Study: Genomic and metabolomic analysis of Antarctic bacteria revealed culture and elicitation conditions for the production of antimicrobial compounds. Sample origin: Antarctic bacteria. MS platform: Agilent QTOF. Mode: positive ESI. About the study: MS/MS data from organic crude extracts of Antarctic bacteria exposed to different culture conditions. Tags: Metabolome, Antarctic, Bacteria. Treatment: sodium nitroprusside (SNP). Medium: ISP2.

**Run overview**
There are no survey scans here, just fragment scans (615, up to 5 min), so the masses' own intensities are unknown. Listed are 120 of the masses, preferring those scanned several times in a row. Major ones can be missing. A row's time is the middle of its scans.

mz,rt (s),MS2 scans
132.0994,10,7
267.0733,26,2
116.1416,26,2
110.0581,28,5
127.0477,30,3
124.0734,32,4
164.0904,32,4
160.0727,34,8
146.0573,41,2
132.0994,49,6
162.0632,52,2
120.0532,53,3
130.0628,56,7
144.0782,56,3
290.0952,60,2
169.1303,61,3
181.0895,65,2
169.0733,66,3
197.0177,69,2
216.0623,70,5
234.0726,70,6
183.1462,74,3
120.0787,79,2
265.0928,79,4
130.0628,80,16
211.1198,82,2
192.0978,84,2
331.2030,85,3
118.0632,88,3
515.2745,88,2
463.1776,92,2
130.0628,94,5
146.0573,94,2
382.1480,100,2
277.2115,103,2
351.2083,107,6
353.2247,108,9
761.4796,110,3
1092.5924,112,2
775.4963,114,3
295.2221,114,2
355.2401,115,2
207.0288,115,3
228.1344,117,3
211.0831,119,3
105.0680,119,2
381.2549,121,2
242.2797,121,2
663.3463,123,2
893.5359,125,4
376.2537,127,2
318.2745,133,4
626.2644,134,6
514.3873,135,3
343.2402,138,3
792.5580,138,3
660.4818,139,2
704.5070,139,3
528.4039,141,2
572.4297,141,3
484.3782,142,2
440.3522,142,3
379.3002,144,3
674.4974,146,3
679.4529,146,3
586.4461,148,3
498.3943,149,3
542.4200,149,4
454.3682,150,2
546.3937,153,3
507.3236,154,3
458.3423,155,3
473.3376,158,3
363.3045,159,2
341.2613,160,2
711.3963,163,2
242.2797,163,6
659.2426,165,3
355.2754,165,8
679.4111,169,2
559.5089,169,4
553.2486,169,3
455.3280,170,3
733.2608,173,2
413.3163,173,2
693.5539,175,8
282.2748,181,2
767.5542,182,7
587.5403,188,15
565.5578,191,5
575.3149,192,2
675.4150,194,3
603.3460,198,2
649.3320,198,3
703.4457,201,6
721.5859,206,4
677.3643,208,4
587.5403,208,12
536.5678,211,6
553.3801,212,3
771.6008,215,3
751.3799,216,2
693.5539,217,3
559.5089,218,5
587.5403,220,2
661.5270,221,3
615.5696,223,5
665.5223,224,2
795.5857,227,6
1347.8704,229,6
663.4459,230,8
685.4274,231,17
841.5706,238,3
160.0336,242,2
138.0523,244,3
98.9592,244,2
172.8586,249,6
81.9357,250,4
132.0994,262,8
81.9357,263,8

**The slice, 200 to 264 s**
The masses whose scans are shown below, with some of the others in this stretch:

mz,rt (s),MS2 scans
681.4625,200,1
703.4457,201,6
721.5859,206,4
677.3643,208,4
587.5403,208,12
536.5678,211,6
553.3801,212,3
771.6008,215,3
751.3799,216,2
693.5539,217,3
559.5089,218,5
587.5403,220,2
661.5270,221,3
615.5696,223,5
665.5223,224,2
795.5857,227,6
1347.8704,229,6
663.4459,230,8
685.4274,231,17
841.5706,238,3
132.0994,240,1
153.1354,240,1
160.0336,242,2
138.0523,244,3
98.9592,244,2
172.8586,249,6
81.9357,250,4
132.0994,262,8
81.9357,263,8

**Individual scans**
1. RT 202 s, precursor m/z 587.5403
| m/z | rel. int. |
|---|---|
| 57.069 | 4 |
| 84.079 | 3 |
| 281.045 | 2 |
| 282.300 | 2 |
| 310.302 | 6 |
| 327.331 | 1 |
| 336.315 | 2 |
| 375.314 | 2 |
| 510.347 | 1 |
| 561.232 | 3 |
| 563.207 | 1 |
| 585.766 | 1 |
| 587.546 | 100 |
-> The ion is C36H72N2NaO2+. This ion alone may not settle the call.

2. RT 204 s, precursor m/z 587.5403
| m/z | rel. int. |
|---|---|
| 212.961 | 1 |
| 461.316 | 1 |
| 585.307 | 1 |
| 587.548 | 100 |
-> The ion is C36H72N2NaO2+. This ion alone may not settle the call.

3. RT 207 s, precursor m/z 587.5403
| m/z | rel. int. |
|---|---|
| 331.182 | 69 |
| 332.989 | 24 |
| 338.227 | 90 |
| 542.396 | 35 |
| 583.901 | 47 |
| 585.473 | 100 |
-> The ion is C36H72N2NaO2+. This ion alone may not settle the call.

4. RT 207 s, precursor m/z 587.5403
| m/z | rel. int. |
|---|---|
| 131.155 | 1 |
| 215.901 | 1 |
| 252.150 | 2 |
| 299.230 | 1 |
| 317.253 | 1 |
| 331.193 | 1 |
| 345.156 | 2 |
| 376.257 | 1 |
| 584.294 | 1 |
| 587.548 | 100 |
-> Tentative composition C36H72N2NaO2+. This ion alone may not settle the call.

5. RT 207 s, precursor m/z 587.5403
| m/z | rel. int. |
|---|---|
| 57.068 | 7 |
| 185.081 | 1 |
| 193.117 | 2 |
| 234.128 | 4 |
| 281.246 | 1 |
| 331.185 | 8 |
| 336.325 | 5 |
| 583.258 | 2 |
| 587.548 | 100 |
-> Tentative composition C36H72N2NaO2+. This ion alone may not settle the call.

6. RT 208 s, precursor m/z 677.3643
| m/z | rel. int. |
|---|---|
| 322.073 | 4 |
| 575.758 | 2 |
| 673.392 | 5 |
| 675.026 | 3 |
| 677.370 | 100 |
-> Tentative composition C41H49N4O5+. This scan alone may not settle the call.

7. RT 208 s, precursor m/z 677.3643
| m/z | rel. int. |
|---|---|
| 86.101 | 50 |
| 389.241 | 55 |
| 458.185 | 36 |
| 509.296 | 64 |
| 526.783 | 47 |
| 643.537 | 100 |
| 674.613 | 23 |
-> Tentative composition C41H49N4O5+. This scan alone may not settle the call.

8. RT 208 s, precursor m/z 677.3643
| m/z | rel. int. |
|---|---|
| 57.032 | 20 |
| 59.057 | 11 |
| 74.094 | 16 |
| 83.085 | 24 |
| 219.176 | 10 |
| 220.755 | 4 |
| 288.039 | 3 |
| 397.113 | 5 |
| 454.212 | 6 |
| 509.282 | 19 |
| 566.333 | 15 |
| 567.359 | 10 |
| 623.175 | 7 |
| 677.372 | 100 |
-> Tentative composition C41H49N4O5+. This scan alone may not settle the call.
Fragment ions: 677.372 precursor; 567.359 C37H47N2O3+; 566.333 C36H44N3O3+; 397.113 C24H17N2O4+; 83.085 C6H11+

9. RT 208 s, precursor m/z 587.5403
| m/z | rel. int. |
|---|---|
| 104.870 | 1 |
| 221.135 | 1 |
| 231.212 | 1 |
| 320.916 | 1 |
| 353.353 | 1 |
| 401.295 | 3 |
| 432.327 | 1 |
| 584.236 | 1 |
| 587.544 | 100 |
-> Tentative composition C36H72N2NaO2+. This ion alone may not settle the call.

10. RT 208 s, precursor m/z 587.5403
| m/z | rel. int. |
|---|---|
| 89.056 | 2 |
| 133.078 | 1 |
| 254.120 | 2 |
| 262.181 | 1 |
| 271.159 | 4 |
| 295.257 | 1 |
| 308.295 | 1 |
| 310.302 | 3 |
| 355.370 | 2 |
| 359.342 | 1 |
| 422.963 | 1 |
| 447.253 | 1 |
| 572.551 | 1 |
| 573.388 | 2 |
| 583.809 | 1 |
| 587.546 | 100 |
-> Tentative composition C36H72N2NaO2+. This ion alone may not settle the call.

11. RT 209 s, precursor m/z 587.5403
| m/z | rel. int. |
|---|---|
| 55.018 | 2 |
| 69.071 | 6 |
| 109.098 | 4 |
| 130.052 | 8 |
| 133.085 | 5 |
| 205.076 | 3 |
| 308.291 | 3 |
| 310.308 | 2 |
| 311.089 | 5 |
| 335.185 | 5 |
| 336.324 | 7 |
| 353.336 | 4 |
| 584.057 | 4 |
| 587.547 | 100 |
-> Tentative composition C36H72N2NaO2+. This ion alone may not settle the call.

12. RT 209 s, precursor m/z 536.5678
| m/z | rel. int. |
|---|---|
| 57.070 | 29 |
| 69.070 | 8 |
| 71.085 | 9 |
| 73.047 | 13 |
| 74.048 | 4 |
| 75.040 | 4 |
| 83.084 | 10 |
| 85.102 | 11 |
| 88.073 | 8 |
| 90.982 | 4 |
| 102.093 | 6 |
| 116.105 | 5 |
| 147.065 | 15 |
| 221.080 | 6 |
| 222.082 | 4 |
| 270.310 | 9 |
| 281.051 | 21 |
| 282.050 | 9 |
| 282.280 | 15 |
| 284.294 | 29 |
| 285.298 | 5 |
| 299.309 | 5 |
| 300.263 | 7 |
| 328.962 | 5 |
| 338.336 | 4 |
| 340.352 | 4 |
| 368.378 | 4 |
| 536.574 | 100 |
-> Fragments with one fitting formula: 85.102 C6H13+, 83.084 C6H11+, 71.085 C5H11+, 69.070 C5H9+, 57.070 C4H9+.

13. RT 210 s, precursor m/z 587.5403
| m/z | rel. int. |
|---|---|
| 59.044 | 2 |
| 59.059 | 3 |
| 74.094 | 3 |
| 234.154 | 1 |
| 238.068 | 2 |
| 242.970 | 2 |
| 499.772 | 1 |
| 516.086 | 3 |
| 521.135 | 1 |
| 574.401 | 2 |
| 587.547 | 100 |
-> Tentative composition C36H72N2NaO2+. This ion alone may not settle the call.

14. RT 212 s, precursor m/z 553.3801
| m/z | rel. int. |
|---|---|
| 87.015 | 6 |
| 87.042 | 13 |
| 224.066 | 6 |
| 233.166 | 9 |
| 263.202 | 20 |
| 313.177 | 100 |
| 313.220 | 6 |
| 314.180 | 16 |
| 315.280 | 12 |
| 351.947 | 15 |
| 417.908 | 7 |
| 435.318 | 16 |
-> [M+Na]+ of C33H54O5; a weak lead is vitamin e succinate, Cc1c(C)c2c(c(C)c1OC(=O)CCC(=O)O)CCC(C)(CCCC(C)CCCC(C)CCCC(C)C)O2 or something close to it. This scan alone may not settle the call.
Fragment ions: 435.318 C28H44NaO2+; 263.202 C17H27O2+

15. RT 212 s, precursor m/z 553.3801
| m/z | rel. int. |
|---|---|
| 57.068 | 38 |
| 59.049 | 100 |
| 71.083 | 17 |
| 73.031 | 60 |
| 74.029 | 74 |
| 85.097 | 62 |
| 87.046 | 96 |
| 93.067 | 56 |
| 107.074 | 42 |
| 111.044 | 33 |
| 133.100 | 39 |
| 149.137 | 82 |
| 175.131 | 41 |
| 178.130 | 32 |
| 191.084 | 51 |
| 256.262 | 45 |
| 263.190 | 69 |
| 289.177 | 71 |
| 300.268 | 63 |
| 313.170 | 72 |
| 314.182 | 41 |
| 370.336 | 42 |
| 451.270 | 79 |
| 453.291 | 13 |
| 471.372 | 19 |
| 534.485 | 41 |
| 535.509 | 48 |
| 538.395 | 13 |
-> Tentative composition C33H54NaO5+. This scan alone may not settle the call. Some main peaks are unassigned, so the spectrum may be mixed.

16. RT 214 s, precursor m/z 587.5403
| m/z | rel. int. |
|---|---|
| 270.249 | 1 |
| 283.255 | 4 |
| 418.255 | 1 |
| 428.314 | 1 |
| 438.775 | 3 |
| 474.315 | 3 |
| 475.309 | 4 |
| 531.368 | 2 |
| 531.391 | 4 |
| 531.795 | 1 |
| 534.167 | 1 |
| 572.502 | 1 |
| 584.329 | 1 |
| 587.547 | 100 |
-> Tentative composition C36H72N2NaO2+. This ion alone may not settle the call.

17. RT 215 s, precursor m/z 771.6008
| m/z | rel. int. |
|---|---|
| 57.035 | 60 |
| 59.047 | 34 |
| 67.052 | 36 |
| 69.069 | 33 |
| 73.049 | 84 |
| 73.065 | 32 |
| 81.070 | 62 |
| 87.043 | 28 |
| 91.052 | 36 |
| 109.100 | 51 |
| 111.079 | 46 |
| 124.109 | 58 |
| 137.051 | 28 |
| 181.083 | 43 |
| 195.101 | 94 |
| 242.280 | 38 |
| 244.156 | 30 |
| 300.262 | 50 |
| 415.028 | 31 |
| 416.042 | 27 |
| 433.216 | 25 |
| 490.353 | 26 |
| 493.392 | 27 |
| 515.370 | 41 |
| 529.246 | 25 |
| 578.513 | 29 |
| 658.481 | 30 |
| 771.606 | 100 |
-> Fragments with one fitting formula: 87.043 C4H7O2+, 81.070 C6H9+, 69.069 C5H9+.

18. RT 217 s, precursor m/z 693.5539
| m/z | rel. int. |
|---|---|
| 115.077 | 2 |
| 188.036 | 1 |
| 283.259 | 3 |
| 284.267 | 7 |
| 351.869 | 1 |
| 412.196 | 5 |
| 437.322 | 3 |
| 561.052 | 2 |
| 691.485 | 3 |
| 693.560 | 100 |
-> Tentative composition C40H78NaO7+. This scan alone may not settle the call.

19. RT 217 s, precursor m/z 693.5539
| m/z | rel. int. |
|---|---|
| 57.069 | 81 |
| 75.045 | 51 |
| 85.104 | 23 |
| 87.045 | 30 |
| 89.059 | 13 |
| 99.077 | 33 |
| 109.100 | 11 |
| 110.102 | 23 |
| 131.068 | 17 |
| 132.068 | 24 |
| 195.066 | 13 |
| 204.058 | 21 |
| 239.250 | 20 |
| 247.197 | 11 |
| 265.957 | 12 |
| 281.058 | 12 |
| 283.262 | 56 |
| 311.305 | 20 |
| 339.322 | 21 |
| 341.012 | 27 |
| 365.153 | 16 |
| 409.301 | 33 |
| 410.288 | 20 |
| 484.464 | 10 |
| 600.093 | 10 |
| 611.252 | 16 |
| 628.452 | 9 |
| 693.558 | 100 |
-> Tentative composition C40H78NaO7+. This scan alone may not settle the call.

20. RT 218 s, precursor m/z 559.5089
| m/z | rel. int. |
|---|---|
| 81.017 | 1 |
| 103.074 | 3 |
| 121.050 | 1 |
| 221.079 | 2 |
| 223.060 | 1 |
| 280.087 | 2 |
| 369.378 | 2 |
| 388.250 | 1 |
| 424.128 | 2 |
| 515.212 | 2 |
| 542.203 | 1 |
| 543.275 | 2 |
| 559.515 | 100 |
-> The ion is C34H68N2NaO2+. This ion alone may not settle the call.

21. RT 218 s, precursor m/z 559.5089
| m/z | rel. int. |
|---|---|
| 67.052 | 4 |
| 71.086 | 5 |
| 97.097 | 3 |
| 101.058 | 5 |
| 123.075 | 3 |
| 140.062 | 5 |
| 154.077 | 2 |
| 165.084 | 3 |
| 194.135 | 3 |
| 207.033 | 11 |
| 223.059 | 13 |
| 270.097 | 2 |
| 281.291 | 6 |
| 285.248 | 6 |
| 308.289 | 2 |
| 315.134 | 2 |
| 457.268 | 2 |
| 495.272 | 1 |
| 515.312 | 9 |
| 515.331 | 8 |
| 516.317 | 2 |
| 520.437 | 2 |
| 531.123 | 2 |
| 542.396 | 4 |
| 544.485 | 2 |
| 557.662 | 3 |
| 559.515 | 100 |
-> The ion is C34H68N2NaO2+. This ion alone may not settle the call.

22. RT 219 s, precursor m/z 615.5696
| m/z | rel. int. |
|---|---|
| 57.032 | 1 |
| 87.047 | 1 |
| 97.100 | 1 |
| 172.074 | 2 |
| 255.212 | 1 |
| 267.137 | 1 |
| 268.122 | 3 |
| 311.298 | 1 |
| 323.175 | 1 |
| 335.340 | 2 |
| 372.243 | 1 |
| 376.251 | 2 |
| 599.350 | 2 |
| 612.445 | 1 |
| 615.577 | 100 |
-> Fragments with one fitting formula: 97.100 C7H13+, 57.032 C3H5O+.

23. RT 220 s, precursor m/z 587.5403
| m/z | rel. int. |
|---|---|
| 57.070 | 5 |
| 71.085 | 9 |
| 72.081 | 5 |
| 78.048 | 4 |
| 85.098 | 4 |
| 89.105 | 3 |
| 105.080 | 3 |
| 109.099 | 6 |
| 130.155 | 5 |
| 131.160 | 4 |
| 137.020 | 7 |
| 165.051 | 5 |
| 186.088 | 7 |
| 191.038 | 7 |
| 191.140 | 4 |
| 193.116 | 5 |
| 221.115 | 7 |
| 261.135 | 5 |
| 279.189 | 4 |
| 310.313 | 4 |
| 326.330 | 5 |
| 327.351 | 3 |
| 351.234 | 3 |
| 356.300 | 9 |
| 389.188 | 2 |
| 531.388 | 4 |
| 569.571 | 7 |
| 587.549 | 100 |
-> Fragments with one fitting formula: 72.081 C4H10N+, 71.085 C5H11+, 57.070 C4H9+.

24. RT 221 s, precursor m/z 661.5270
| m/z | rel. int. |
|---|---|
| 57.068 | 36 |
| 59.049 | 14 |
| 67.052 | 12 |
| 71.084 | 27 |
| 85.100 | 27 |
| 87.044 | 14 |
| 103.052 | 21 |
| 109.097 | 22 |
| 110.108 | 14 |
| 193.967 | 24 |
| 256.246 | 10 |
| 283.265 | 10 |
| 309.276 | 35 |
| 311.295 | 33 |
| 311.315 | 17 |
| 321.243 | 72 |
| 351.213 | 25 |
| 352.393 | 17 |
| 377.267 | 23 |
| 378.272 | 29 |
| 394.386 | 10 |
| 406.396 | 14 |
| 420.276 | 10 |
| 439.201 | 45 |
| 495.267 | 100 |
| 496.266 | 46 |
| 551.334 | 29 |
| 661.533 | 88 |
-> Fragments with one fitting formula: 87.044 C4H7O2+, 85.100 C6H13+, 71.084 C5H11+, 59.049 C3H7O+, 57.068 C4H9+.

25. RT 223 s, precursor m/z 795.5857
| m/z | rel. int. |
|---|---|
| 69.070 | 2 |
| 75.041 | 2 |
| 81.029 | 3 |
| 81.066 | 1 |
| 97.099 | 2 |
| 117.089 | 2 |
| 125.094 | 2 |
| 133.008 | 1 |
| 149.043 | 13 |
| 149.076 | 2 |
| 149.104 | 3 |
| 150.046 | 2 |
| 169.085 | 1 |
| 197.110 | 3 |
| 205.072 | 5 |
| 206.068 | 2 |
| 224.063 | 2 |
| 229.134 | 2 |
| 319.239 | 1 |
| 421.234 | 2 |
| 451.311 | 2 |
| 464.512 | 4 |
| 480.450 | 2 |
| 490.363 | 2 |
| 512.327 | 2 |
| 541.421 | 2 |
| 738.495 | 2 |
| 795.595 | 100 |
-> Fragments with one fitting formula: 69.070 C5H9+.

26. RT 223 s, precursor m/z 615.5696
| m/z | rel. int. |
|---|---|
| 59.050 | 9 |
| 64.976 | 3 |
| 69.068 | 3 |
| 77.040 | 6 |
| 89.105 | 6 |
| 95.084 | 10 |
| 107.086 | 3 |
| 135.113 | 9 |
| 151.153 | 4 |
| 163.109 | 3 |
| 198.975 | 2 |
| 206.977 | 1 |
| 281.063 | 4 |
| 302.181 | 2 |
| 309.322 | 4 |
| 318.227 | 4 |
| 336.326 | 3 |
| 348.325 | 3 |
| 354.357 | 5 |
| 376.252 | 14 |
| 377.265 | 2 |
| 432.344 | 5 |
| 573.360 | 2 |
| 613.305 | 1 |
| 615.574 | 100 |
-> Fragments with one fitting formula: 107.086 C8H11+, 69.068 C5H9+, 59.050 C3H7O+.

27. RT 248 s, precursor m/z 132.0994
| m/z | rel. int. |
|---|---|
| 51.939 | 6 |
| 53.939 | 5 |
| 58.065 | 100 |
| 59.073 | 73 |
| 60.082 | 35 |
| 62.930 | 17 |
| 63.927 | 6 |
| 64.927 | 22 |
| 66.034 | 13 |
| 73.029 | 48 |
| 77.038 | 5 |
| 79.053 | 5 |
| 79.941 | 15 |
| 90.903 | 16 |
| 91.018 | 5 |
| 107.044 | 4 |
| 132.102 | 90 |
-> Ion C6H14NO2+, likely [M+H]+ of C6H13NO2; structure open.
Fragment ions: 132.102 precursor; 79.053 C6H7+ (2 H2O + NH3 lost); 73.029 C3H5O2+ (C3H9N lost); 66.034 C4H4N+; 60.082 C3H10N+ (C3H4O2 lost); 58.065 C3H8N+ (C3H6O2 lost)
Ranked candidates for C6H13NO2 [M+H]+: Alanine betaine, CC(C(=O)[O-])[N+](C)(C)C (11%); something else (89%)

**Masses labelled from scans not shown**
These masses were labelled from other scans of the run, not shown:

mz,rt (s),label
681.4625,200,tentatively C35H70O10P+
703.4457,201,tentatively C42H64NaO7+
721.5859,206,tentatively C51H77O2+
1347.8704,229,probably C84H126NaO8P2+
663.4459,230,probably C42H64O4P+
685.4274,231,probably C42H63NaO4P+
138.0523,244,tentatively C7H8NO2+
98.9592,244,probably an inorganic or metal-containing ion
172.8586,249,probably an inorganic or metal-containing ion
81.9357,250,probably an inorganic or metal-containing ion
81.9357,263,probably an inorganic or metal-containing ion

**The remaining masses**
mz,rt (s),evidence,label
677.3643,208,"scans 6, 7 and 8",tentatively C41H49N4O5+
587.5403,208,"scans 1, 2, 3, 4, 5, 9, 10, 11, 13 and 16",probably C36H72N2NaO2+
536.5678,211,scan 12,unknown
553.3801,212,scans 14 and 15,"tentatively vitamin e succinate or an isomer, C33H54O5 [M+Na]+"
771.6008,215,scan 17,unknown
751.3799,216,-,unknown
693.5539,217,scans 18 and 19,tentatively C40H78NaO7+
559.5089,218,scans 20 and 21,probably C34H68N2NaO2+
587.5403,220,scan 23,unknown
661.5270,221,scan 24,unknown
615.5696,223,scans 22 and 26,unknown
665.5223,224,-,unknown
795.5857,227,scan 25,unknown
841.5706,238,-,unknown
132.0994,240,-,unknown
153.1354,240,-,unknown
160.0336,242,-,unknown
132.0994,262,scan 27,probably C6H13NO2 [M+H]+